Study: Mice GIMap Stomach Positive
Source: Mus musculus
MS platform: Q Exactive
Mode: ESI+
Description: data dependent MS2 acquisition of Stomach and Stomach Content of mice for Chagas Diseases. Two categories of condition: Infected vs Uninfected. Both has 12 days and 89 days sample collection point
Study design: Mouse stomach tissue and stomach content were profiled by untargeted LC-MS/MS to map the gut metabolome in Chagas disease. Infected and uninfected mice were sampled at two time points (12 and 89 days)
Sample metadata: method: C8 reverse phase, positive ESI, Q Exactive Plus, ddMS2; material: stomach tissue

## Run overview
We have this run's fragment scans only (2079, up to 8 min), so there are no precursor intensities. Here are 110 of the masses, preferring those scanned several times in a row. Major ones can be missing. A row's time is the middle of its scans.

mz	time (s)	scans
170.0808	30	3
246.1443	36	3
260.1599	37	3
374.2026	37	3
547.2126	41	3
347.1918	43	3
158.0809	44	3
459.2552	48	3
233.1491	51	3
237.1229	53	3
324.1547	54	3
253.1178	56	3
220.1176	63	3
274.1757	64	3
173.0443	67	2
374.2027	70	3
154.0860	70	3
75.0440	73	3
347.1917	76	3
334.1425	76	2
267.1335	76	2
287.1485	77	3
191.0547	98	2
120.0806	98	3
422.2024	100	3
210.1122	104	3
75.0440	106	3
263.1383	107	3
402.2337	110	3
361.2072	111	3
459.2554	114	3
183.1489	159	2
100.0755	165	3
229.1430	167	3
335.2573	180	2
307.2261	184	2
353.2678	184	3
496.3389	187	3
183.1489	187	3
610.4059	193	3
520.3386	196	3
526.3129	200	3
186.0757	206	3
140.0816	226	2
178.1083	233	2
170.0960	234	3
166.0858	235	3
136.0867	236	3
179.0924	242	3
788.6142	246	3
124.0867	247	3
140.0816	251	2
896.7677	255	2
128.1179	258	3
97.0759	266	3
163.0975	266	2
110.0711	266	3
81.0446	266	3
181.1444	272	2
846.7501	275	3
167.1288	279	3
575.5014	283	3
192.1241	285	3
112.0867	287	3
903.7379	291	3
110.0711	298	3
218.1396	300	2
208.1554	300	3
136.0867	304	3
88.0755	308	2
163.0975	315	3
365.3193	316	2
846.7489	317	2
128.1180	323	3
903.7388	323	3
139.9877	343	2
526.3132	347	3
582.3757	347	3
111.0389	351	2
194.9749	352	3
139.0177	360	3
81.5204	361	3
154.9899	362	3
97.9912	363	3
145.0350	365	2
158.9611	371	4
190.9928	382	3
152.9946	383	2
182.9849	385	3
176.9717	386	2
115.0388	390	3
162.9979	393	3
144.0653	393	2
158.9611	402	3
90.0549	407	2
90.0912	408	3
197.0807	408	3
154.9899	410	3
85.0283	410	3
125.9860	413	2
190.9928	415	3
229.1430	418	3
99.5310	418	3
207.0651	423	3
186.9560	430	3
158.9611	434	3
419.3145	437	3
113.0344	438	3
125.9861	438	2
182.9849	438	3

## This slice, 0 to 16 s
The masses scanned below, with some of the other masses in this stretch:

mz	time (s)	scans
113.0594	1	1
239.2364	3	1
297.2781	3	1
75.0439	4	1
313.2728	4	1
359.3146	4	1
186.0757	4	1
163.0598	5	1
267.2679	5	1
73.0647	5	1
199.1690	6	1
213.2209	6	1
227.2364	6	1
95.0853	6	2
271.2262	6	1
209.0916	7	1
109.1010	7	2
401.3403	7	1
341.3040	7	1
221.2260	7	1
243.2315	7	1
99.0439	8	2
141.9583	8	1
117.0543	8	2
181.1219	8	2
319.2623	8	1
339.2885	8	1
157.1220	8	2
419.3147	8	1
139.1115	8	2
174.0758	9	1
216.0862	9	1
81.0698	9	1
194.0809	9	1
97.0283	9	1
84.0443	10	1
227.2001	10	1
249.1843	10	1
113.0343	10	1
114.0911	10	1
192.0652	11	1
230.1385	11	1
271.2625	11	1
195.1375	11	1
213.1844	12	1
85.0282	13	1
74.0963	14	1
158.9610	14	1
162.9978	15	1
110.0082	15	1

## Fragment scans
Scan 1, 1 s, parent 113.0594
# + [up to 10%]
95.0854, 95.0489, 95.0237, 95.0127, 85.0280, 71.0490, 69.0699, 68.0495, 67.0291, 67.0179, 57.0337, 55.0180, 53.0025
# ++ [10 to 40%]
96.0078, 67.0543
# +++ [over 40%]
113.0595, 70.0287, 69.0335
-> Ion formula C6H9O2+; adduct and structure open. Confidence 1.00.
Annotated peaks:
m/z 113.0595 C6H9O2+ precursor
m/z 69.0335 C4H5O+
m/z 67.0543 C5H7+
m/z 67.0179 C4H3O+
m/z 57.0337 C3H5O+
m/z 53.0025 C3HO+

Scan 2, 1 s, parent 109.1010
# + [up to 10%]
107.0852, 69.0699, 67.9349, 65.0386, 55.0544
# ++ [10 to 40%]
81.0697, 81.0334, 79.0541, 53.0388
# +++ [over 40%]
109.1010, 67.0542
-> Ion formula C8H13+; adduct and structure open. Confidence 1.00.
Annotated peaks:
m/z 109.1010 C8H13+ precursor
m/z 81.0697 C6H9+
m/z 79.0541 C6H7+
m/z 67.0542 C5H7+
m/z 55.0544 C4H7+
m/z 53.0388 C4H5+

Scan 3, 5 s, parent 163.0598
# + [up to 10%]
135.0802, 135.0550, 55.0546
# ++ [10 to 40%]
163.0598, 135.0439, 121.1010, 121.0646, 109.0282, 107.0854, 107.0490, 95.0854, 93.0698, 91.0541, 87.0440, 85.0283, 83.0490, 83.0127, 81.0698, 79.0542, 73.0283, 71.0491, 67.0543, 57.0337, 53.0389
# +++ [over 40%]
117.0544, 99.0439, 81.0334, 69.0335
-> Ion formula C6H11O5+; adduct and structure open. Confidence 1.00.
Annotated peaks:
m/z 163.0598 C6H11O5+ precursor
m/z 117.0544 C5H9O3+
m/z 109.0282 C6H5O2+
m/z 99.0439 C5H7O2+
m/z 87.0440 C4H7O2+
m/z 85.0283 C4H5O2+
m/z 83.0490 C5H7O+
m/z 83.0127 C4H3O2+
m/z 81.0334 C5H5O+
m/z 73.0283 C3H5O2+
m/z 71.0491 C4H7O+
m/z 69.0335 C4H5O+
m/z 67.0543 C5H7+
m/z 57.0337 C3H5O+
m/z 55.0546 C4H7+
m/z 53.0389 C4H5+

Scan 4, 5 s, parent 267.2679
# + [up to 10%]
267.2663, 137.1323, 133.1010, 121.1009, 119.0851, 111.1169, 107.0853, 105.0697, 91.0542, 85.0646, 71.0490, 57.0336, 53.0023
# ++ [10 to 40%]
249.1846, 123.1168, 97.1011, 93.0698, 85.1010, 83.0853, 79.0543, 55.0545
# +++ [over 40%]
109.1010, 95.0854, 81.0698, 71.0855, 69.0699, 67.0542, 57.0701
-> Ion formula C18H35O+; adduct and structure open. Confidence 1.00. Class: Fatty Acyls.
Annotated peaks:
m/z 267.2663 C18H35O+ precursor
m/z 137.1323 C10H17+
m/z 123.1168 C9H15+
m/z 121.1009 C9H13+
m/z 111.1169 C8H15+
m/z 109.1010 C8H13+
m/z 107.0853 C8H11+
m/z 97.1011 C7H13+
m/z 95.0854 C7H11+
m/z 93.0698 C7H9+
m/z 85.1010 C6H13+
m/z 85.0646 C5H9O+
m/z 83.0853 C6H11+
m/z 81.0698 C6H9+
m/z 79.0543 C6H7+
m/z 71.0855 C5H11+
m/z 71.0490 C4H7O+
m/z 69.0699 C5H9+
m/z 67.0542 C5H7+
m/z 57.0701 C4H9+
m/z 57.0336 C3H5O+
m/z 55.0545 C4H7+

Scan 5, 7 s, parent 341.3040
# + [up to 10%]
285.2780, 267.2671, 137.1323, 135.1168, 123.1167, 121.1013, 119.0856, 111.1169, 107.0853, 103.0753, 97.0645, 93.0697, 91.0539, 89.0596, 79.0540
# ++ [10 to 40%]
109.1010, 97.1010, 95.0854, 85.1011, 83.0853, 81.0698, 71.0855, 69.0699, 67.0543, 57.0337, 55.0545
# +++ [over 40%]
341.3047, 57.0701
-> Ion formula C21H41O3+; adduct and structure open. Confidence 1.00.
Annotated peaks:
m/z 341.3047 C21H41O3+ precursor
m/z 285.2780 C18H37O2+
m/z 267.2671 C18H35O+
m/z 137.1323 C10H17+
m/z 123.1167 C9H15+
m/z 121.1013 C9H13+
m/z 111.1169 C8H15+
m/z 109.1010 C8H13+
m/z 107.0853 C8H11+
m/z 97.1010 C7H13+
m/z 95.0854 C7H11+
m/z 93.0697 C7H9+
m/z 85.1011 C6H13+
m/z 83.0853 C6H11+
m/z 81.0698 C6H9+
m/z 71.0855 C5H11+
m/z 69.0699 C5H9+
m/z 67.0543 C5H7+
m/z 57.0701 C4H9+
m/z 57.0337 C3H5O+
m/z 55.0545 C4H7+

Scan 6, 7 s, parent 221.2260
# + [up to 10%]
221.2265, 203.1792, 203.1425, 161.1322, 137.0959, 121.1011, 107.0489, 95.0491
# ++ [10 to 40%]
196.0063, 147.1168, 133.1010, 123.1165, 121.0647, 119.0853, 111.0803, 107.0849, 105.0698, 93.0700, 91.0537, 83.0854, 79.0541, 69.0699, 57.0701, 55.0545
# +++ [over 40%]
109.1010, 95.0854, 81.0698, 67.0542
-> Ion formula C16H29+; adduct and structure open. Confidence 1.00.
Annotated peaks:
m/z 221.2265 C16H29+ precursor
m/z 123.1165 C9H15+
m/z 121.1011 C9H13+
m/z 109.1010 C8H13+
m/z 107.0849 C8H11+
m/z 95.0854 C7H11+
m/z 93.0700 C7H9+
m/z 83.0854 C6H11+
m/z 81.0698 C6H9+
m/z 79.0541 C6H7+
m/z 69.0699 C5H9+
m/z 67.0542 C5H7+
m/z 57.0701 C4H9+
m/z 55.0545 C4H7+

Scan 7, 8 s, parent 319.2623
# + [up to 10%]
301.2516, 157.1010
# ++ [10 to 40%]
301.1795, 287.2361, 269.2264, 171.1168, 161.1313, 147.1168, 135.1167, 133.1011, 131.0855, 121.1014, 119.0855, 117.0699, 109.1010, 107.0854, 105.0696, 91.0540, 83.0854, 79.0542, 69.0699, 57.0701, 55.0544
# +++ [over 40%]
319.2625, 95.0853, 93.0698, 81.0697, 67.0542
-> A weak lead: FA 20:3;O methyl ester, C21H36O3, [M+H-H2O]+. Confidence 0.74.
Annotated peaks:
m/z 319.2625 C21H35O2+ precursor
m/z 301.2516 C21H33O+
m/z 287.2361 C20H31O+
m/z 269.2264 C20H29+
m/z 171.1168 C13H15+
m/z 161.1313 C12H17+
m/z 157.1010 C12H13+
m/z 147.1168 C11H15+
m/z 135.1167 C10H15+
m/z 133.1011 C10H13+
m/z 131.0855 C10H11+
m/z 121.1014 C9H13+
m/z 119.0855 C9H11+
m/z 117.0699 C9H9+
m/z 109.1010 C8H13+
m/z 107.0854 C8H11+
m/z 105.0696 C8H9+
m/z 95.0853 C7H11+
m/z 93.0698 C7H9+
m/z 91.0540 C7H7+
m/z 83.0854 C6H11+
m/z 81.0697 C6H9+
m/z 79.0542 C6H7+
m/z 69.0699 C5H9+
m/z 67.0542 C5H7+
m/z 57.0701 C4H9+
m/z 55.0544 C4H7+

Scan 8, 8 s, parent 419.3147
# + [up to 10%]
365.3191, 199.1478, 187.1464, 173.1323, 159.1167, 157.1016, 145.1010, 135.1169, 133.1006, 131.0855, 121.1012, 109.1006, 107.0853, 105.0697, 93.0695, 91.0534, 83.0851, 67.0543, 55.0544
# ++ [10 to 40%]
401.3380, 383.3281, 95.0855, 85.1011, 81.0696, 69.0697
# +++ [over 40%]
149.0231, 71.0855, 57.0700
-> Tentatively Diisononyl phthalate, CC(C)CCCCCCOC(=O)c1ccccc1C(=O)OCCCCCCC(C)C or a related isomer (C26H42O4, [M+H]+). Confidence 0.61. Class: Benzene and substituted derivatives.
Annotated peaks:
m/z 173.1323 C13H17+
m/z 149.0231 C8H5O3+
m/z 145.1010 C11H13+
m/z 131.0855 C10H11+
m/z 121.1012 C9H13+
m/z 109.1006 C8H13+
m/z 107.0853 C8H11+
m/z 105.0697 C8H9+
m/z 95.0855 C7H11+
m/z 93.0695 C7H9+
m/z 85.1011 C6H13+
m/z 81.0696 C6H9+
m/z 71.0855 C5H11+
m/z 69.0697 C5H9+
m/z 67.0543 C5H7+
m/z 57.0700 C4H9+

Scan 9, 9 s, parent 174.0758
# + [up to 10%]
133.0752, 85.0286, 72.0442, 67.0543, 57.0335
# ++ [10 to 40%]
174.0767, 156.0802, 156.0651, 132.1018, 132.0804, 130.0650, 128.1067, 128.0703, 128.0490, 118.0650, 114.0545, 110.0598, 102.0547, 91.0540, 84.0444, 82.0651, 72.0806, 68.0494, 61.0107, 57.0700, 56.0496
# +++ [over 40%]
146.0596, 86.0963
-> Ion formula C7H12NO4+; adduct and structure open.

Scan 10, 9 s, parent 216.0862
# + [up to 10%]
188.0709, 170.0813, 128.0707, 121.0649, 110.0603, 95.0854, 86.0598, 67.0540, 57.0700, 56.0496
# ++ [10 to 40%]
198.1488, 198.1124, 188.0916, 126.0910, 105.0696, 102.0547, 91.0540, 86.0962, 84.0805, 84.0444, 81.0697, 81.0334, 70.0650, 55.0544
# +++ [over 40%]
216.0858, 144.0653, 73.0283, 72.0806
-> Ion formula C9H14NO5+; adduct and structure open. Confidence 0.99.
Annotated peaks:
m/z 216.0858 C9H14NO5+ precursor
m/z 188.0916 C8H14NO4+
m/z 170.0813 C8H12NO3+
m/z 144.0653 C6H10NO3+
m/z 128.0707 C6H10NO2+
m/z 126.0910 C7H12NO+
m/z 121.0649 C8H9O+
m/z 110.0603 C6H8NO+
m/z 105.0696 C8H9+
m/z 102.0547 C4H8NO2+
m/z 95.0854 C7H11+
m/z 91.0540 C7H7+
m/z 86.0962 C5H12N+
m/z 86.0598 C4H8NO+
m/z 84.0805 C5H10N+
m/z 84.0444 C4H6NO+
m/z 81.0697 C6H9+
m/z 81.0334 C5H5O+
m/z 73.0283 C3H5O2+
m/z 72.0806 C4H10N+
m/z 70.0650 C4H8N+
m/z 67.0540 C5H7+
m/z 57.0700 C4H9+
m/z 56.0496 C3H6N+
m/z 55.0544 C4H7+

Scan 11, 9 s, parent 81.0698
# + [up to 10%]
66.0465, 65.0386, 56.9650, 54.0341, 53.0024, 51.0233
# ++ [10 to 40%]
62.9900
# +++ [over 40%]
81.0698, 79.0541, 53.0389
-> Ion formula C6H9+; adduct and structure open.

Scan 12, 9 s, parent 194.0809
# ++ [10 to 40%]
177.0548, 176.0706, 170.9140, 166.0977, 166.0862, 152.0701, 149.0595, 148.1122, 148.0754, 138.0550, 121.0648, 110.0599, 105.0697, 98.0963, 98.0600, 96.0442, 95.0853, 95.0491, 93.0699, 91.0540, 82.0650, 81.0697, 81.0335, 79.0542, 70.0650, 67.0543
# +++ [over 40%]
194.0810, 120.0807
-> Ion formula C10H12NO3+; adduct and structure open. Confidence 0.99.
Annotated peaks:
m/z 194.0810 C10H12NO3+ precursor
m/z 177.0548 C10H9O3+
m/z 176.0706 C10H10NO2+
m/z 166.0862 C9H12NO2+
m/z 152.0701 C8H10NO2+
m/z 149.0595 C9H9O2+
m/z 148.0754 C9H10NO+
m/z 138.0550 C7H8NO2+
m/z 121.0648 C8H9O+
m/z 120.0807 C8H10N+
m/z 110.0599 C6H8NO+
m/z 105.0697 C8H9+
m/z 98.0600 C5H8NO+
m/z 96.0442 C5H6NO+
m/z 95.0853 C7H11+
m/z 95.0491 C6H7O+
m/z 93.0699 C7H9+
m/z 91.0540 C7H7+
m/z 82.0650 C5H8N+
m/z 81.0697 C6H9+
m/z 81.0335 C5H5O+
m/z 79.0542 C6H7+
m/z 70.0650 C4H8N+
m/z 67.0543 C5H7+
Chance of each structure for C10H11NO3 [M+H]+:
0.10 N-Formyl-phenylalanine, O=CNC(Cc1ccccc1)C(=O)O
0.90 not listed

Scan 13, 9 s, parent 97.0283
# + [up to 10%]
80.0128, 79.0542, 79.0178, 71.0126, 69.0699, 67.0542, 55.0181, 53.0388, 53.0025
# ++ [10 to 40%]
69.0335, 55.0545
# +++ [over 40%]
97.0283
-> Likely formula C5H4O2 ([M+H]+, ion C5H5O2+). Confidence 0.87.
Annotated peaks:
m/z 97.0283 C5H5O2+ precursor
m/z 79.0178 C5H3O+
m/z 71.0126 C3H3O2+
m/z 69.0335 C4H5O+
m/z 55.0181 C3H3O+
m/z 53.0025 C3HO+
Chance of each structure for C5H4O2 [M+H]+:
0.15 4-Pyrone, O=c1ccocc1
0.04 4-Cyclopentene-1,3-dione, O=C1C=CC(=O)C1
0.04 2-Pyrone, O=c1cccco1
0.03 C#CC(=O)C=CO (in silico)
0.74 not listed

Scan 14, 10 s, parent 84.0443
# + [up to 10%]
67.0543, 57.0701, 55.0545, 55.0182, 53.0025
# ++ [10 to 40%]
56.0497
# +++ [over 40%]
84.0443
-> Likely formula C4H5NO ([M+H]+, ion C4H6NO+). Confidence 0.79.
Annotated peaks:
m/z 84.0443 C4H6NO+ precursor
m/z 56.0497 C3H6N+

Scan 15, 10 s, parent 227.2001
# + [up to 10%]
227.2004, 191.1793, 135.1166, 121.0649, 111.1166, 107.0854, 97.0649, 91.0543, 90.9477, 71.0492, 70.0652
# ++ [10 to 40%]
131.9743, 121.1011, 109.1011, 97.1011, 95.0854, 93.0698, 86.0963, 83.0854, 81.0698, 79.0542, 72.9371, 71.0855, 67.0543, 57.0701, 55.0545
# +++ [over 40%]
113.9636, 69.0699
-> Low-mass fragments fit 111.1166 C8H15+, 109.1011 C8H13+, 97.1011 C7H13+, 97.0649 C6H9O+, 95.0854 C7H11+, 83.0854 C6H11+, 81.0698 C6H9+, 71.0855 C5H11+, 71.0492 C4H7O+, 69.0699 C5H9+, 67.0543 C5H7+, 57.0701 C4H9+, 55.0545 C4H7+.

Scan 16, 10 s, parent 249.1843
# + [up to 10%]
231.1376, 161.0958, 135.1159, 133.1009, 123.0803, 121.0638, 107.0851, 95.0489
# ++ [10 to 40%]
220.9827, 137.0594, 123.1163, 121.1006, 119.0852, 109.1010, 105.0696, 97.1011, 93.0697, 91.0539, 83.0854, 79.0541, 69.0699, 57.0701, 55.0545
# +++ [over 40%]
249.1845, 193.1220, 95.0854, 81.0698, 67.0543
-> Likely formula C16H24O2 ([M+H]+, ion C16H25O2+). Confidence 0.86.
Annotated peaks:
m/z 249.1845 C16H25O2+ precursor
m/z 193.1220 C12H17O2+
m/z 161.0958 C11H13O+
m/z 137.0594 C8H9O2+
m/z 135.1159 C10H15+
m/z 133.1009 C10H13+
m/z 123.1163 C9H15+
m/z 123.0803 C8H11O+
m/z 121.1006 C9H13+
m/z 121.0638 C8H9O+
m/z 119.0852 C9H11+
m/z 109.1010 C8H13+
m/z 107.0851 C8H11+
m/z 105.0696 C8H9+
m/z 97.1011 C7H13+
m/z 95.0854 C7H11+
m/z 95.0489 C6H7O+
m/z 93.0697 C7H9+
m/z 91.0539 C7H7+
m/z 83.0854 C6H11+
m/z 81.0698 C6H9+
m/z 79.0541 C6H7+
m/z 69.0699 C5H9+
m/z 67.0543 C5H7+
m/z 57.0701 C4H9+
m/z 55.0545 C4H7+
Chance of each structure for C16H24O2 [M+H]+:
0.18 3',5'-Bis(tert-butyl)-4'-hydroxyacetophenone, CC(=O)c1cc(C(C)(C)C)c(O)c(C(C)(C)C)c1
0.05 1-(3,5-ditert-butyl-2-hydroxyphenyl)ethanone, CC(=O)c1cc(C(C)(C)C)cc(C(C)(C)C)c1O
0.77 not listed

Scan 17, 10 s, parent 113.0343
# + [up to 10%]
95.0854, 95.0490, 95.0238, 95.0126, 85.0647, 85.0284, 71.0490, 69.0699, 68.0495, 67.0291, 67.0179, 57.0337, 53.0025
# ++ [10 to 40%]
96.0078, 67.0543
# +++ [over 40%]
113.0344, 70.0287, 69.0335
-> [M+H]+ of C4H4N2O2; best candidate, uncertain: Uracil, O=c1cc[nH]c(=O)[nH]1.

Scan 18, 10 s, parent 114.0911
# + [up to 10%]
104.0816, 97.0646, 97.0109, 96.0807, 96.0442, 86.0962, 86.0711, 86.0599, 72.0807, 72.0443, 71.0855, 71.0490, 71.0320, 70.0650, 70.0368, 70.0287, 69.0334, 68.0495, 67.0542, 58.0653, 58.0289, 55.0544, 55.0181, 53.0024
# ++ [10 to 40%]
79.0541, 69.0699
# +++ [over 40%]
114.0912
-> Ion formula C6H12NO+; adduct and structure open. Confidence 1.00.
Annotated peaks:
m/z 114.0912 C6H12NO+ precursor
m/z 97.0646 C6H9O+
m/z 96.0807 C6H10N+
m/z 86.0962 C5H12N+
m/z 86.0599 C4H8NO+
m/z 79.0541 C6H7+
m/z 72.0807 C4H10N+
m/z 72.0443 C3H6NO+
m/z 71.0855 C5H11+
m/z 71.0490 C4H7O+
m/z 70.0650 C4H8N+
m/z 70.0287 C3H4NO+
m/z 69.0699 C5H9+
m/z 69.0334 C4H5O+
m/z 68.0495 C4H6N+
m/z 67.0542 C5H7+
m/z 58.0653 C3H8N+
m/z 58.0289 C2H4NO+
m/z 55.0544 C4H7+
m/z 55.0181 C3H3O+
m/z 53.0024 C3HO+

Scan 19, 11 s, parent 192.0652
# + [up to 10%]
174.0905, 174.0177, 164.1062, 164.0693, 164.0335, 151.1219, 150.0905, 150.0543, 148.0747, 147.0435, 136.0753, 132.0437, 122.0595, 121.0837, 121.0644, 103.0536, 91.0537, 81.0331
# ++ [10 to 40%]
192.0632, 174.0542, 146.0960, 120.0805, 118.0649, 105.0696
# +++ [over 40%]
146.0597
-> Likely formula C10H9NO3 ([M+H]+, ion C10H10NO3+). Confidence 0.83.
Annotated peaks:
m/z 192.0632 C10H10NO3+ precursor
m/z 174.0542 C10H8NO2+
m/z 150.0543 C8H8NO2+
m/z 148.0747 C9H10NO+
m/z 146.0597 C9H8NO+
m/z 136.0753 C8H10NO+
m/z 121.0644 C8H9O+
m/z 120.0805 C8H10N+
m/z 118.0649 C8H8N+
m/z 105.0696 C8H9+
m/z 103.0536 C8H7+
m/z 91.0537 C7H7+
m/z 81.0331 C5H5O+
Chance of each structure for C10H9NO3 [M+H]+:
0.47 (2-oxo-2,3-dihydro-1H-indol-3-yl)acetic acid, O=C(O)CC1C(O)=Nc2ccccc21
0.10 5-hydroxyindole-3-acetic acid, O=C(O)Cc1c[nH]c2ccc(O)cc12
0.43 not listed

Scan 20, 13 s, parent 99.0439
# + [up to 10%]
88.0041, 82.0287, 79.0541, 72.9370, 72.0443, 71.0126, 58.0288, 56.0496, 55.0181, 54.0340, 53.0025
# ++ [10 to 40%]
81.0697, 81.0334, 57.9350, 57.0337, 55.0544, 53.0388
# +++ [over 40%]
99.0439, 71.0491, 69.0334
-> Ion formula C5H7O2+; adduct and structure open. May be an in-source fragment. Confidence 0.96.
Annotated peaks:
m/z 99.0439 C5H7O2+ precursor
m/z 81.0334 C5H5O+
m/z 71.0491 C4H7O+
m/z 71.0126 C3H3O2+
m/z 69.0334 C4H5O+
m/z 57.0337 C3H5O+
m/z 55.0544 C4H7+
m/z 55.0181 C3H3O+
m/z 53.0388 C4H5+
m/z 53.0025 C3HO+

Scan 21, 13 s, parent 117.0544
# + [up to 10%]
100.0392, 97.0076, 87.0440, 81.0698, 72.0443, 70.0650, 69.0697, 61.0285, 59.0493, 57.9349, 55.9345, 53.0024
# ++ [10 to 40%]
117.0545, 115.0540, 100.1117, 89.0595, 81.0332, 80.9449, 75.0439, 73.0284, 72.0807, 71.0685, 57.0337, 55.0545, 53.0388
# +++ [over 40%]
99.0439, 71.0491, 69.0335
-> Likely formula C5H8O3 ([M+H]+, ion C5H9O3+). Confidence 0.94.
Annotated peaks:
m/z 117.0545 C5H9O3+ precursor
m/z 99.0439 C5H7O2+
m/z 89.0595 C4H9O2+
m/z 81.0332 C5H5O+
m/z 75.0439 C3H7O2+
m/z 73.0284 C3H5O2+
m/z 71.0491 C4H7O+
m/z 69.0335 C4H5O+
m/z 57.0337 C3H5O+
m/z 55.0545 C4H7+
m/z 53.0388 C4H5+
Chance of each structure for C5H8O3 [M+H]+:
0.08 2-(hydroxymethyl)-2,3-dihydrofuran-3-ol, OCC1OC=CC1O
0.04 3,7-dioxabicyclo[4.1.0]heptan-5-ol, OC1COCC2OC12
0.88 not listed

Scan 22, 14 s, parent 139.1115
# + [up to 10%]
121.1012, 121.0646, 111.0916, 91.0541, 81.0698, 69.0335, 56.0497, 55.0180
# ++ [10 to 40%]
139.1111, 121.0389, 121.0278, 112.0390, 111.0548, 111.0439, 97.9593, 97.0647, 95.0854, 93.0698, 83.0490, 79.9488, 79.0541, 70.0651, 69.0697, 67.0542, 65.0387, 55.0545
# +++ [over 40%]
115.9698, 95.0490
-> Precursor loses C3H6 to 97.0647, C2H6O to 93.0698, C4H8 to 83.0490. Low-mass fragments fit 121.1012 C9H13+, 111.0916 C6H11N2+, 97.0647 C6H9O+, 95.0854 C7H11+, 95.0490 C6H7O+, 93.0698 C7H9+, 83.0490 C5H7O+, 81.0698 C6H9+, 79.0541 C6H7+, 70.0651 C4H8N+, 69.0697 C5H9+, 69.0335 C4H5O+, 67.0542 C5H7+, 65.0387 C5H5+, 55.0545 C4H7+, 55.0180 C3H3O+.

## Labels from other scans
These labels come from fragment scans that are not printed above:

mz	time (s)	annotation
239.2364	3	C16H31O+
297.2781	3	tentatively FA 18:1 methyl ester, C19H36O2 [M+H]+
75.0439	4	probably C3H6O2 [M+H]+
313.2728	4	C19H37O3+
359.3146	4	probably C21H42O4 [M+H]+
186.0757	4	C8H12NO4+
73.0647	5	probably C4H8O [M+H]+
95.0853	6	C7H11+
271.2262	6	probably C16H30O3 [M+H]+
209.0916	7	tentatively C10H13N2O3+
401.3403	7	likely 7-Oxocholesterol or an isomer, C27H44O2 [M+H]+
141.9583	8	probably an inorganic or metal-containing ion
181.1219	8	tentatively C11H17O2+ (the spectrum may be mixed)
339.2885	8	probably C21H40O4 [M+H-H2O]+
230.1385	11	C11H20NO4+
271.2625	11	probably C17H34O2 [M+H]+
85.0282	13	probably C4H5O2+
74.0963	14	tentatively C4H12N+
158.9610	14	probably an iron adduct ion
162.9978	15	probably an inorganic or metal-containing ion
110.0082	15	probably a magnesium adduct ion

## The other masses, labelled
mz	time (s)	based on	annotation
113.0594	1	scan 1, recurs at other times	C6H9O2+ (perhaps background, or a peak's tail)
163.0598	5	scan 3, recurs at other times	C6H11O5+ (perhaps background, or a peak's tail)
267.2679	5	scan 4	C18H35O+
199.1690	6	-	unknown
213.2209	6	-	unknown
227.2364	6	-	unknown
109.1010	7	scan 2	C8H13+
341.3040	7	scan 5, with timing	probably [M+H-H2O]+ of the molecule that gives 359.3146 (C21H42O4)
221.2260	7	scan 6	C16H29+
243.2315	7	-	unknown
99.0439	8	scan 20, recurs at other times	C5H7O2+ (perhaps background, or a peak's tail)
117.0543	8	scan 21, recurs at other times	probably C5H8O3 [M+H]+ (perhaps background, or a peak's tail)
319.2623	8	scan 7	tentatively FA 20:3;O methyl ester, C21H36O3 [M+H-H2O]+
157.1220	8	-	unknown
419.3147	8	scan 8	tentatively Diisononyl phthalate or an isomer, C26H42O4 [M+H]+, usually a lab contaminant
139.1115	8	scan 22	unknown
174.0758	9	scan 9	probably C7H12NO4+
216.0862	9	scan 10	C9H14NO5+
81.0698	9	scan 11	probably C6H9+
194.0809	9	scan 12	C10H12NO3+
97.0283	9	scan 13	probably C5H4O2 [M+H]+
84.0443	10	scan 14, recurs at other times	probably C4H5NO [M+H]+ (perhaps background, or a peak's tail)
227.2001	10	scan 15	unknown
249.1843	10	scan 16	probably C16H24O2 [M+H]+
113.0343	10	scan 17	tentatively Uracil, C4H4N2O2 [M+H]+
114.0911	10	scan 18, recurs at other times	C6H12NO+ (perhaps background, or a peak's tail)
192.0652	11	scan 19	probably C10H9NO3 [M+H]+
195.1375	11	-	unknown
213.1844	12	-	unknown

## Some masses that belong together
- At 4 s, 2 masses probably come from one molecule, C21H42O4: 359.3146 [M+H]+ and 341.3040 [M+H-H2O]+.